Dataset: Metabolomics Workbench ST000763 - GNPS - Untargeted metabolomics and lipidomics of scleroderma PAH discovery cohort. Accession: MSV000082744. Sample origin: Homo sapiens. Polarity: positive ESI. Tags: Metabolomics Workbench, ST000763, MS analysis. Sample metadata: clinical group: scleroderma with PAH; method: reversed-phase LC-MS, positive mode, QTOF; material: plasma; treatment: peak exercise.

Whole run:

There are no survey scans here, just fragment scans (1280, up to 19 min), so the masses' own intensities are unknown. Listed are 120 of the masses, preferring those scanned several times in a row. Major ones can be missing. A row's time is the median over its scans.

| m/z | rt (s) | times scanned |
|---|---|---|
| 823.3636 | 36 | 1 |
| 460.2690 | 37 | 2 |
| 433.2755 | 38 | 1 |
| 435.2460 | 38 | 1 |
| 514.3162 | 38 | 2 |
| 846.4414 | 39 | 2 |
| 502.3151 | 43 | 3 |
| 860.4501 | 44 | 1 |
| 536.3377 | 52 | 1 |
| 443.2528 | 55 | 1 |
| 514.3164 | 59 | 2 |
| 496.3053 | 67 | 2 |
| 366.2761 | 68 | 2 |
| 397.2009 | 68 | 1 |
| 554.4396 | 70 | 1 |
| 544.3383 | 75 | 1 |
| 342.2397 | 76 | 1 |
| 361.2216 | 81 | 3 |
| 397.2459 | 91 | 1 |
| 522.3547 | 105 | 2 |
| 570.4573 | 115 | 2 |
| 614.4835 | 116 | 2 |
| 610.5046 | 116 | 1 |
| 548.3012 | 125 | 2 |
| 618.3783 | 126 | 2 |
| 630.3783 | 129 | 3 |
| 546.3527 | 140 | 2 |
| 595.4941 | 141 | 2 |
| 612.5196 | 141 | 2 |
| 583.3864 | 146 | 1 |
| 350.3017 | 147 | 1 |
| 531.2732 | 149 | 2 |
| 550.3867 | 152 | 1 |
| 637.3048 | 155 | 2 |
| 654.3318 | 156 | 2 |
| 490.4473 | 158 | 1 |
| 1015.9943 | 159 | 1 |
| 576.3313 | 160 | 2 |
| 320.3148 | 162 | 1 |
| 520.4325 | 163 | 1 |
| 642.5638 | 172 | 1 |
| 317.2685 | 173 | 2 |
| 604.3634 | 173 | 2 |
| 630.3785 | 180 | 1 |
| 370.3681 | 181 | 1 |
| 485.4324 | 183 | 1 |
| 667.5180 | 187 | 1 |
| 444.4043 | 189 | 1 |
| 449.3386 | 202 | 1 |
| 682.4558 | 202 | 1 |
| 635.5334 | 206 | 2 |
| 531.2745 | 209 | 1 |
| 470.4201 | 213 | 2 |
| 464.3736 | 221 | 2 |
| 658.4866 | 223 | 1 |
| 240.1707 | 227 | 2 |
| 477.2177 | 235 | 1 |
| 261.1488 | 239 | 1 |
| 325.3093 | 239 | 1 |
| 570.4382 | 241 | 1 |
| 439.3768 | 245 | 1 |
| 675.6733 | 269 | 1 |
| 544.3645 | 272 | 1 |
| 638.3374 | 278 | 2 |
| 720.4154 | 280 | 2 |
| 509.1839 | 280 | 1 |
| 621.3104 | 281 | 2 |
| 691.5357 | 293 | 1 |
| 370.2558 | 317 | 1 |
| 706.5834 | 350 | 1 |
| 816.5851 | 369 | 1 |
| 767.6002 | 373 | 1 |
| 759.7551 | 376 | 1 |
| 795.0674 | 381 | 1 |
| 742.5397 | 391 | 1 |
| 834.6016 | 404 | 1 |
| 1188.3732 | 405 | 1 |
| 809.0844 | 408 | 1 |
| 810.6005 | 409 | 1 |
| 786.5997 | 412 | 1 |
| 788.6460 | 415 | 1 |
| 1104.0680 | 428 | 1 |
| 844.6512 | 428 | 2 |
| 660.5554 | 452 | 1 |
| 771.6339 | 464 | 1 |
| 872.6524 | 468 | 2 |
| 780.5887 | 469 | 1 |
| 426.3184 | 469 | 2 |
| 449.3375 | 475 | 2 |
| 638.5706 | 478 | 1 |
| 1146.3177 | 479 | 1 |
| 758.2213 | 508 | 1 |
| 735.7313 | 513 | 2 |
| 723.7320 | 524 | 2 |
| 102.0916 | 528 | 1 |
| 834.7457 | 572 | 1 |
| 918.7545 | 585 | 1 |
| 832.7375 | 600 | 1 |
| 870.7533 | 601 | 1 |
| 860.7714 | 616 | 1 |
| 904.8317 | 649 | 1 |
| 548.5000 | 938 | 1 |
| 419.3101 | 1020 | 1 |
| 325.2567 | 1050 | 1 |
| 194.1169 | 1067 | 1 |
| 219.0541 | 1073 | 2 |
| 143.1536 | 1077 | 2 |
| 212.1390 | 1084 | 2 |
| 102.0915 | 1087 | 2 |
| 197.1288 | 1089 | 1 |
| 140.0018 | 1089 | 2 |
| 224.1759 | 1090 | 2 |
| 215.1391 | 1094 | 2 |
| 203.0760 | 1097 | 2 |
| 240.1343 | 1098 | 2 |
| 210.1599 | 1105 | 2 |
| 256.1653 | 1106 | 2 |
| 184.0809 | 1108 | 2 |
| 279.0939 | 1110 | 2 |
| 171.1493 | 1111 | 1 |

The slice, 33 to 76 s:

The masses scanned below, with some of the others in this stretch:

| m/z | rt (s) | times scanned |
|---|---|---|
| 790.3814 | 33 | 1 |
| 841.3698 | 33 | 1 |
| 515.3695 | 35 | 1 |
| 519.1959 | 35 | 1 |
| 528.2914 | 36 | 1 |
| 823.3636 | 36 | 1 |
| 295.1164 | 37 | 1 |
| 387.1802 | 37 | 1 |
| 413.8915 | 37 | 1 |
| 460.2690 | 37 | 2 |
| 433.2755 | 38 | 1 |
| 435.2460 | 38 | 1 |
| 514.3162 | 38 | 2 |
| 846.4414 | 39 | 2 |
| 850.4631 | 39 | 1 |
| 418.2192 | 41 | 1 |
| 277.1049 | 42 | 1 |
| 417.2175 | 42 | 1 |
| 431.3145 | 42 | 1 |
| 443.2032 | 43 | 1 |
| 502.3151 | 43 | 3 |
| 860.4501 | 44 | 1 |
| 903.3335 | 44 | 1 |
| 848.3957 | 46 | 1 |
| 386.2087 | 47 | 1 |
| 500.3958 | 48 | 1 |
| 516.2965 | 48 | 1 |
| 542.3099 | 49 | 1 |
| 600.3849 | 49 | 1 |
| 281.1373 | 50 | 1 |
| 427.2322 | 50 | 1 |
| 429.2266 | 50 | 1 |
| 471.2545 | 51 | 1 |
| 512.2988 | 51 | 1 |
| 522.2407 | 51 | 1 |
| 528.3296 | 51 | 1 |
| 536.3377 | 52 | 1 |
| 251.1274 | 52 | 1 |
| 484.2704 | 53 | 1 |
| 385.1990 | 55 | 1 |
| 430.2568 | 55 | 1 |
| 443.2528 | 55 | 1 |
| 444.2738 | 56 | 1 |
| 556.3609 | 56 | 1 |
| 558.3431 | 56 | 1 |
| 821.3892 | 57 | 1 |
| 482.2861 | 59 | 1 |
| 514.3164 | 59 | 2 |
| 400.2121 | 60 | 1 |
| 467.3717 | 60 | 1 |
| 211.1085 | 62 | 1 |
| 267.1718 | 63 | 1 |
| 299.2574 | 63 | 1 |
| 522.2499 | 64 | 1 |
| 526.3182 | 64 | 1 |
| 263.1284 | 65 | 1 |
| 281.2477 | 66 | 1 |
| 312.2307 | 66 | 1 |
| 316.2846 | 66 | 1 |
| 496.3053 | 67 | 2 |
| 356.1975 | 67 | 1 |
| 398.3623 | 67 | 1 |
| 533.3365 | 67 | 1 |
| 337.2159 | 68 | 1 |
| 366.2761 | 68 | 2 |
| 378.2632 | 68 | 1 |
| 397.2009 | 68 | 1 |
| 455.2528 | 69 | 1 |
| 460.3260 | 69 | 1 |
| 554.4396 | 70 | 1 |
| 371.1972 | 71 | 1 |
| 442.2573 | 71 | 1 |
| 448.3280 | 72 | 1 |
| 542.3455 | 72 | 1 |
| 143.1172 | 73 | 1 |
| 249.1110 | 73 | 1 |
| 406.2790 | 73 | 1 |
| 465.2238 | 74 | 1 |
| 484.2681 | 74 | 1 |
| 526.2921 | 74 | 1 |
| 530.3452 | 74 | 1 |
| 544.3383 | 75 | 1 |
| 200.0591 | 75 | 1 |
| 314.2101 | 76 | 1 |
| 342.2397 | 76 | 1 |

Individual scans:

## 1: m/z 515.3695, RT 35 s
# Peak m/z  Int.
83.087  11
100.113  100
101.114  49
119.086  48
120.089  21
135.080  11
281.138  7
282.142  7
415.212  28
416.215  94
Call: Fragments with one fitting formula: 119.086 C9H11+, 100.113 C6H14N+.

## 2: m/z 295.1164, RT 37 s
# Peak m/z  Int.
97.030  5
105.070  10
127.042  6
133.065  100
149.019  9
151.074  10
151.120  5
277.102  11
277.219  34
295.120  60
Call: Ion C15H19O6+, likely [M+H]+ of C15H18O6; structure open. This scan alone may not settle the call.
Peaks: m/z 295.120 precursor | m/z 133.065 C9H9O+ | m/z 105.070 C8H9+

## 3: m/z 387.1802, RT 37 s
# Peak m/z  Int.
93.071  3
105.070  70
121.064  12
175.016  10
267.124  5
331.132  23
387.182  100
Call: [M+H]+ of C22H26O6; best candidate, uncertain: Cc1ccc(C2OC3COC(c4ccc(C)cc4)OC3C(C(O)CO)O2)cc1.
Peaks: m/z 387.182 precursor | m/z 267.124 C14H19O5+ | m/z 121.064 C8H9O+ | m/z 105.070 C8H9+ | m/z 93.071 C7H9+
Structure candidates for C22H26O6 [M+H]+, most likely first: 0.51 Cc1ccc(C2OC3COC(c4ccc(C)cc4)OC3C(C(O)CO)O2)cc1 | 0.05 Cc1ccc(C2OCC(C(O)C(O)C3COC(c4ccc(C)cc4)O3)O2)cc1 | 0.44 none of these

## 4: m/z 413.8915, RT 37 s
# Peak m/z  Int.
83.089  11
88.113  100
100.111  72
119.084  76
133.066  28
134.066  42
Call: Reads as inorganic or metal-containing ion. This scan alone may not settle the call.

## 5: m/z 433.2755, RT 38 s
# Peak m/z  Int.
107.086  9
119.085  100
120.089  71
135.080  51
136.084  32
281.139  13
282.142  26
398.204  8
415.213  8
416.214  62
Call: Fragments with one fitting formula: 119.085 C9H11+, 107.086 C8H11+.

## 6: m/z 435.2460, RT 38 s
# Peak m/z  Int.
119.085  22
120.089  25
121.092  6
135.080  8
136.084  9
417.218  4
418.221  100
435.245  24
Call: Neutral losses: NH3 to 418.221. Fragments with one fitting formula: 119.085 C9H11+.

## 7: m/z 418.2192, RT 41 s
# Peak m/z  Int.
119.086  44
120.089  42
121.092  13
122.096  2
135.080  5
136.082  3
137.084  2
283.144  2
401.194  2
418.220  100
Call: Fragments with one fitting formula: 119.086 C9H11+. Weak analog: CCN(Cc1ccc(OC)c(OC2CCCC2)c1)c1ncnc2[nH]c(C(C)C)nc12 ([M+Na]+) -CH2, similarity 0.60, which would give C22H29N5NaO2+.

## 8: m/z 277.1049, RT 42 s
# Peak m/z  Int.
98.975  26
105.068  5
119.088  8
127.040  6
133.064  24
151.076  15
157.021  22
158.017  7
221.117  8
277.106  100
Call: Ion formula C15H17O5+; adduct and structure open. This scan alone may not settle the call.

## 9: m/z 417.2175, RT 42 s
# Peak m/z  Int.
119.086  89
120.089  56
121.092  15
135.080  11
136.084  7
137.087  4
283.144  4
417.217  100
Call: Tentative formulas, best first: C26H29N2O3+ 0.59. The first would be C26H28N2O3 as [M+H]+. Assuming C26H29N2O3+: fragments: 283.144 C17H19N2O2+, 135.080 C9H11O+, 119.086 C9H11+.

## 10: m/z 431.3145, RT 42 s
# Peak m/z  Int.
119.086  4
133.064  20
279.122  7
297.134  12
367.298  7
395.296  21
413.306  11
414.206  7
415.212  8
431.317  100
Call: Likely CC(CCCC(C)C1CCC2C3C(O)CC4=CC(=O)CCC4(C)C3CCC12C)C(=O)O (C27H42O4, [M+H]+). Likely class: Steroids and steroid derivatives.
Peaks: m/z 431.317 precursor | m/z 413.306 C27H41O3+ (H2O lost) | m/z 395.296 C27H39O2+ (2 H2O lost) | m/z 367.298 C26H39O+ (CH2O2 + H2O lost) | m/z 133.064 C9H9O+ | m/z 119.086 C9H11+
Structure candidates for C27H42O4 [M+H]+, most likely first: 0.74 CC(CCCC(C)C1CCC2C3C(O)CC4=CC(=O)CCC4(C)C3CCC12C)C(=O)O | 0.04 CC(CCCC(C)C1(O)CCC2C3CCC4=CC(=O)CCC4(C)C3CCC21C)C(=O)O | 0.22 none of these

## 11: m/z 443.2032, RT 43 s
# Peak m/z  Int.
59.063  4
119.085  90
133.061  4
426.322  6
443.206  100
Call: Fragments with one fitting formula: 119.085 C9H11+. Tentative formulas, best first: C21H35N2O4S2+ 0.11; C20H31N2O9+ 0.11.

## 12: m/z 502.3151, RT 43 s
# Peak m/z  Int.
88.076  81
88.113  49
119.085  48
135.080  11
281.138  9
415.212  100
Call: Tentative formulas, best first: C29H44NO6+ 0.61. Assuming C29H44NO6+: peaks explained: 415.212 C24H31O6+, 281.138 C15H21O5+, 135.080 C9H11O+, 119.085 C9H11+.

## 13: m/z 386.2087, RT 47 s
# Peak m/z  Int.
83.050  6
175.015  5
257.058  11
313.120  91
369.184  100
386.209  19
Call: Ion formula probably C19H33NO5P+.
Peaks: m/z 386.209 precursor | m/z 369.184 C19H30O5P+ (NH3 lost) | m/z 313.120 C15H22O5P+ (C4H11N lost) | m/z 257.058 C11H14O5P+ | m/z 175.015 C6H8O4P+ | m/z 83.050 C5H7O+

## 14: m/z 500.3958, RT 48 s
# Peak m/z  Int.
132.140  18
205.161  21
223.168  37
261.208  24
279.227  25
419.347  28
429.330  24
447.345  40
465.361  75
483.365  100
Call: Neutral losses: H2O + NH3 to 465.361.

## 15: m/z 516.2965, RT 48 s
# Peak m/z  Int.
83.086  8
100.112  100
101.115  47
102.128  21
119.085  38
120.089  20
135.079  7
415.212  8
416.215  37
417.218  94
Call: Fragments with one fitting formula: 119.085 C9H11+, 102.128 C6H16N+, 100.112 C6H14N+, 83.086 C6H11+.

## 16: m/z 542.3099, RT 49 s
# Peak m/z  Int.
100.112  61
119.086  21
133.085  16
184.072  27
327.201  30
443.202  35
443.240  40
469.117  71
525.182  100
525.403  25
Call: Fragments with one fitting formula: 119.086 C9H11+, 100.112 C6H14N+.

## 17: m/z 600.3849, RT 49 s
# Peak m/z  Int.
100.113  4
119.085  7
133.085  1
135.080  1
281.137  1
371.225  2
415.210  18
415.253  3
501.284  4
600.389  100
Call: Fragments with one fitting formula: 119.085 C9H11+, 100.113 C6H14N+. Tentative formulas, best first: C28H59NO10P+ 0.14.

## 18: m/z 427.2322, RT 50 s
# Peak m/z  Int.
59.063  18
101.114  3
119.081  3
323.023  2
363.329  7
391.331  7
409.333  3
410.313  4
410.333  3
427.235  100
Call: Fragments with one fitting formula: 119.081 C4H11N2O2+.

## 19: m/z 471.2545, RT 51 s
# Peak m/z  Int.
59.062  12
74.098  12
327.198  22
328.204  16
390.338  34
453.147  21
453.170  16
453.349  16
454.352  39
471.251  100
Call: Not annotated.

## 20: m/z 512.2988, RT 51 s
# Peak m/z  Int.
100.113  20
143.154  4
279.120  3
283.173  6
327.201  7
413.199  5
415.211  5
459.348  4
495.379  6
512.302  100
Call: Fragments with one fitting formula: 143.154 C8H19N2+, 100.113 C6H14N+.

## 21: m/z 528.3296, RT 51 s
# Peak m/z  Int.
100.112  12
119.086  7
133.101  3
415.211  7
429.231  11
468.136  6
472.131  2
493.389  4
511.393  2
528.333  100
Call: Fragments with one fitting formula: 133.101 C10H13+, 119.086 C9H11+, 100.112 C6H14N+. Tentative formulas, best first: C31H46NO6+ 0.09.

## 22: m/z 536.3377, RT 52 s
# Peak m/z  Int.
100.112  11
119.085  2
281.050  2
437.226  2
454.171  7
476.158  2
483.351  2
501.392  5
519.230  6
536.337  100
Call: Fragments with one fitting formula: 100.112 C6H14N+.

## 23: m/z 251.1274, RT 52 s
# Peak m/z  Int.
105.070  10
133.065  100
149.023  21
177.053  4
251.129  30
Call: Ion C14H19O4+, likely [M+H]+ of C14H18O4; structure open. Likely class: Benzene and substituted derivatives.
Peaks: m/z 251.129 precursor | m/z 149.023 C8H5O3+ | m/z 133.065 C9H9O+ | m/z 105.070 C8H9+

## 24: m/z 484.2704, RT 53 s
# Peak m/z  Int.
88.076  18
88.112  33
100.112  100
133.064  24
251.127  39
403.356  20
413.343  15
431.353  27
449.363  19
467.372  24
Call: Fragments with one fitting formula: 100.112 C6H14N+, 88.112 C5H14N+, 88.076 C4H10NO+. Tentative formulas, best first: C28H38NO6+ 0.22.

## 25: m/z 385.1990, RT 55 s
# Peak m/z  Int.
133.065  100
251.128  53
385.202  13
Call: Ion C23H29O5+, likely [M+H]+ of C23H28O5; structure open.
Peaks: m/z 385.202 precursor | m/z 251.128 C14H19O4+ | m/z 133.065 C9H9O+

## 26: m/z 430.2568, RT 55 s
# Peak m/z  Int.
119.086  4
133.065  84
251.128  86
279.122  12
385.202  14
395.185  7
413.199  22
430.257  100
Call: Tentative formulas, best first: C25H36NO5+ 0.22.

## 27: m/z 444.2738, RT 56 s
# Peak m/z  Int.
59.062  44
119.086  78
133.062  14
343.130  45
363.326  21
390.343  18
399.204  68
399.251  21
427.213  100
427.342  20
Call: Neutral losses: CH3NO to 399.251. Fragments with one fitting formula: 119.086 C9H11+.

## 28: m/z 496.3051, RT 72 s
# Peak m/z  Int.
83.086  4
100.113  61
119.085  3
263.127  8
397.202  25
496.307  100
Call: Tentative formulas, best first: C30H42NO5+ 0.58. Assuming C30H42NO5+: peaks explained: 397.202 C24H29O5+, 263.127 C15H19O4+, 119.085 C9H11+, 100.113 C6H14N+, 83.086 C6H11+.

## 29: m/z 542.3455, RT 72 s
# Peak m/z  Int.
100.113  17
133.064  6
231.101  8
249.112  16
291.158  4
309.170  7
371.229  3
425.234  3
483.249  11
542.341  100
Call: Fragments with one fitting formula: 100.113 C6H14N+.

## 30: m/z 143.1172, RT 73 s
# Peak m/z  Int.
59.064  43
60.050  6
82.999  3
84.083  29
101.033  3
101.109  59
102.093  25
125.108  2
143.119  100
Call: Ion formula probably C7H15N2O+. This spectrum alone may not be enough to confirm it.

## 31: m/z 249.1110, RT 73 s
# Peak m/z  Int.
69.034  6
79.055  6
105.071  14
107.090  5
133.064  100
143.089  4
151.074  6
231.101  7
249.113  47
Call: Ion formula probably C14H17O4+. This scan alone may not settle the call.
Peaks: m/z 249.113 precursor | m/z 231.101 C14H15O3+ (H2O lost) | m/z 133.064 C9H9O+ | m/z 79.055 C6H7+ | m/z 69.034 C4H5O+

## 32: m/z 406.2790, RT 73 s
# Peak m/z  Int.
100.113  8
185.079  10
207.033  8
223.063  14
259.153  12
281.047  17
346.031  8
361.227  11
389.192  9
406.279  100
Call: No confident match or formula.

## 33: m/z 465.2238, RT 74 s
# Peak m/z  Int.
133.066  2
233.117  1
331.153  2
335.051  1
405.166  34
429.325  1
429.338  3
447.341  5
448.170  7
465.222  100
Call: Ion formula probably C26H34NaO6+. This scan alone may not settle the call.
Peaks: m/z 465.222 precursor | m/z 405.166 C23H26NaO5+ (C3H8O lost) | m/z 233.117 C14H17O3+

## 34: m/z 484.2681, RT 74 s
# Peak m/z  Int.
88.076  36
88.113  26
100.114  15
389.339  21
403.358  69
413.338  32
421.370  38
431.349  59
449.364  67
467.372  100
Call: Fragments with one fitting formula: 88.113 C5H14N+, 88.076 C4H10NO+.

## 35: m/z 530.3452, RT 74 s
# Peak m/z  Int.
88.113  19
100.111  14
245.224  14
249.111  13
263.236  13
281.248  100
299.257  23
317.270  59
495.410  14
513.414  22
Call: Fragments with one fitting formula: 100.111 C6H14N+, 88.113 C5H14N+. Tentative formulas, best first: C31H48NO6+ 0.12.

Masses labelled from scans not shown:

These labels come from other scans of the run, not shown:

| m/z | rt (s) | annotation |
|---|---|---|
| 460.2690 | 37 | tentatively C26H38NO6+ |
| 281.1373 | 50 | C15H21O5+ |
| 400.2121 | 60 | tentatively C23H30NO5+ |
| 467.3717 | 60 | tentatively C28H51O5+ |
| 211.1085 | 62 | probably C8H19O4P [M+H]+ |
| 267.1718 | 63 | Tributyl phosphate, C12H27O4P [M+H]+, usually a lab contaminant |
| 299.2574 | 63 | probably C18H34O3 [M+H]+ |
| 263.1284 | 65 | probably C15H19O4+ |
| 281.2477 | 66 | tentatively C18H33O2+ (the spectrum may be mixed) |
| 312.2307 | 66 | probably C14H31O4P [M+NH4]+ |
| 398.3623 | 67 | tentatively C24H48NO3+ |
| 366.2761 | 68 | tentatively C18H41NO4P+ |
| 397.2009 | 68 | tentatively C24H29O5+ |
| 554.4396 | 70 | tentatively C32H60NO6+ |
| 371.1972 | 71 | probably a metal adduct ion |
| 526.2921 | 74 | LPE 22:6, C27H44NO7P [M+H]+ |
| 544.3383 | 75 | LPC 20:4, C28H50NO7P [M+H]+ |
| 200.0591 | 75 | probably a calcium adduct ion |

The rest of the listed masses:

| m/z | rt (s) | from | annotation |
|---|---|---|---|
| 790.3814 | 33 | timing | probably [2M+NH4]+ of the molecule that gives 387.1802 (C22H26O6) |
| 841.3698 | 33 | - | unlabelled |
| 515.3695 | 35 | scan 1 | unlabelled |
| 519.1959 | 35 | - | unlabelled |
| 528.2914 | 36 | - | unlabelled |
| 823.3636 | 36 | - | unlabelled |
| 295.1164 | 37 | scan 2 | probably C15H18O6 [M+H]+ |
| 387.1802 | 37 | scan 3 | tentatively Cc1ccc(C2OC3COC(c4ccc(C)cc4)OC3C(C(O)CO)O2)cc1, C22H26O6 [M+H]+ |
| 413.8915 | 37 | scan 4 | probably an inorganic or metal-containing ion |
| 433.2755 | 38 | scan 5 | unlabelled |
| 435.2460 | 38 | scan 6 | unlabelled |
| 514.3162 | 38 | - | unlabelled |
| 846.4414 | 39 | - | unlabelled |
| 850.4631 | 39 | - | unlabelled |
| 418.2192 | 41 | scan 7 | unlabelled |
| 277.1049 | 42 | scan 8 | probably C15H17O5+ |
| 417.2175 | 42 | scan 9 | unlabelled |
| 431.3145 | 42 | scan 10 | likely CC(CCCC(C)C1CCC2C3C(O)CC4=CC(=O)CCC4(C)C3CCC12C)C(=O)O, C27H42O4 [M+H]+ |
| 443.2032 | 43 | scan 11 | unlabelled |
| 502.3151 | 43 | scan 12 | unlabelled |
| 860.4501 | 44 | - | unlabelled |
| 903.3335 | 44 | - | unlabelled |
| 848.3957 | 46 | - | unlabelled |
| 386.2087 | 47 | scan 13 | tentatively C19H33NO5P+ |
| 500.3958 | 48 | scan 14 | unlabelled |
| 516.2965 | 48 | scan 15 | unlabelled |
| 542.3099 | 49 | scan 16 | unlabelled |
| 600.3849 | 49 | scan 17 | unlabelled |
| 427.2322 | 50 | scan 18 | unlabelled |
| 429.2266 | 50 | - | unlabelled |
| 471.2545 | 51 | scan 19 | unlabelled |
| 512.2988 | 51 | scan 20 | unlabelled |
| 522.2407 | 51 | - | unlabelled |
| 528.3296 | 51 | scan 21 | unlabelled |
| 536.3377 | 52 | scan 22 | unlabelled |
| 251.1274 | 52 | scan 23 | probably C14H18O4 [M+H]+ |
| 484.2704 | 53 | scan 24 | unlabelled |
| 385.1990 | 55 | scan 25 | probably C23H28O5 [M+H]+ |
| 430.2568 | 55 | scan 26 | unlabelled |
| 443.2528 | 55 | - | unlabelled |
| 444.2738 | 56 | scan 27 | unlabelled |
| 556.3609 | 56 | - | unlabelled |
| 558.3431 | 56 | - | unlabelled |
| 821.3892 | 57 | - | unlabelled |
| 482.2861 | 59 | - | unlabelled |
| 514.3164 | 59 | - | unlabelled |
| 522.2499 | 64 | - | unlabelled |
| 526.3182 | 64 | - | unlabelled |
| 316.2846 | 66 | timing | probably [M+NH4]+ of the molecule that gives 299.2574 (C18H34O3) |
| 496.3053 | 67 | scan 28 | unlabelled |
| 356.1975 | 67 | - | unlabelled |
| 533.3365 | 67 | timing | probably [2M+H]+ of the molecule that gives 267.1718 (Tributyl phosphate), usually a lab contaminant |
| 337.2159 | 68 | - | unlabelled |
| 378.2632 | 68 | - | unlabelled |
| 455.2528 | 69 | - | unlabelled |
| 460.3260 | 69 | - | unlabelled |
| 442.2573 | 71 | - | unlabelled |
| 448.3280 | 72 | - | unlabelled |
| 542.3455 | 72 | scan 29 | unlabelled |
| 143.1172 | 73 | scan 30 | tentatively C7H15N2O+ |
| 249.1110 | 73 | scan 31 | tentatively C14H17O4+ |
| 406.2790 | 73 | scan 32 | unlabelled |
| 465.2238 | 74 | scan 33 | tentatively C26H34NaO6+ |
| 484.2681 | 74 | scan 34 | unlabelled |
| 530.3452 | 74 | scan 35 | unlabelled |
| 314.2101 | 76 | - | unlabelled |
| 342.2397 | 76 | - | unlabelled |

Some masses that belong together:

- At 37 s, 2 masses probably come from one molecule, tentatively Cc1ccc(C2OC3COC(c4ccc(C)cc4)OC3C(C(O)CO)O2)cc1 (C22H26O6): 387.1802 [M+H]+ and 790.3814 [2M+NH4]+.
- At 63 s, 2 masses probably come from one molecule, Tributyl phosphate (C12H27O4P), usually a lab contaminant: 267.1718 [M+H]+ and 533.3365 [2M+H]+.
- At 63 s, 2 masses probably come from one molecule, C18H34O3: 299.2574 [M+H]+ and 316.2846 [M+NH4]+.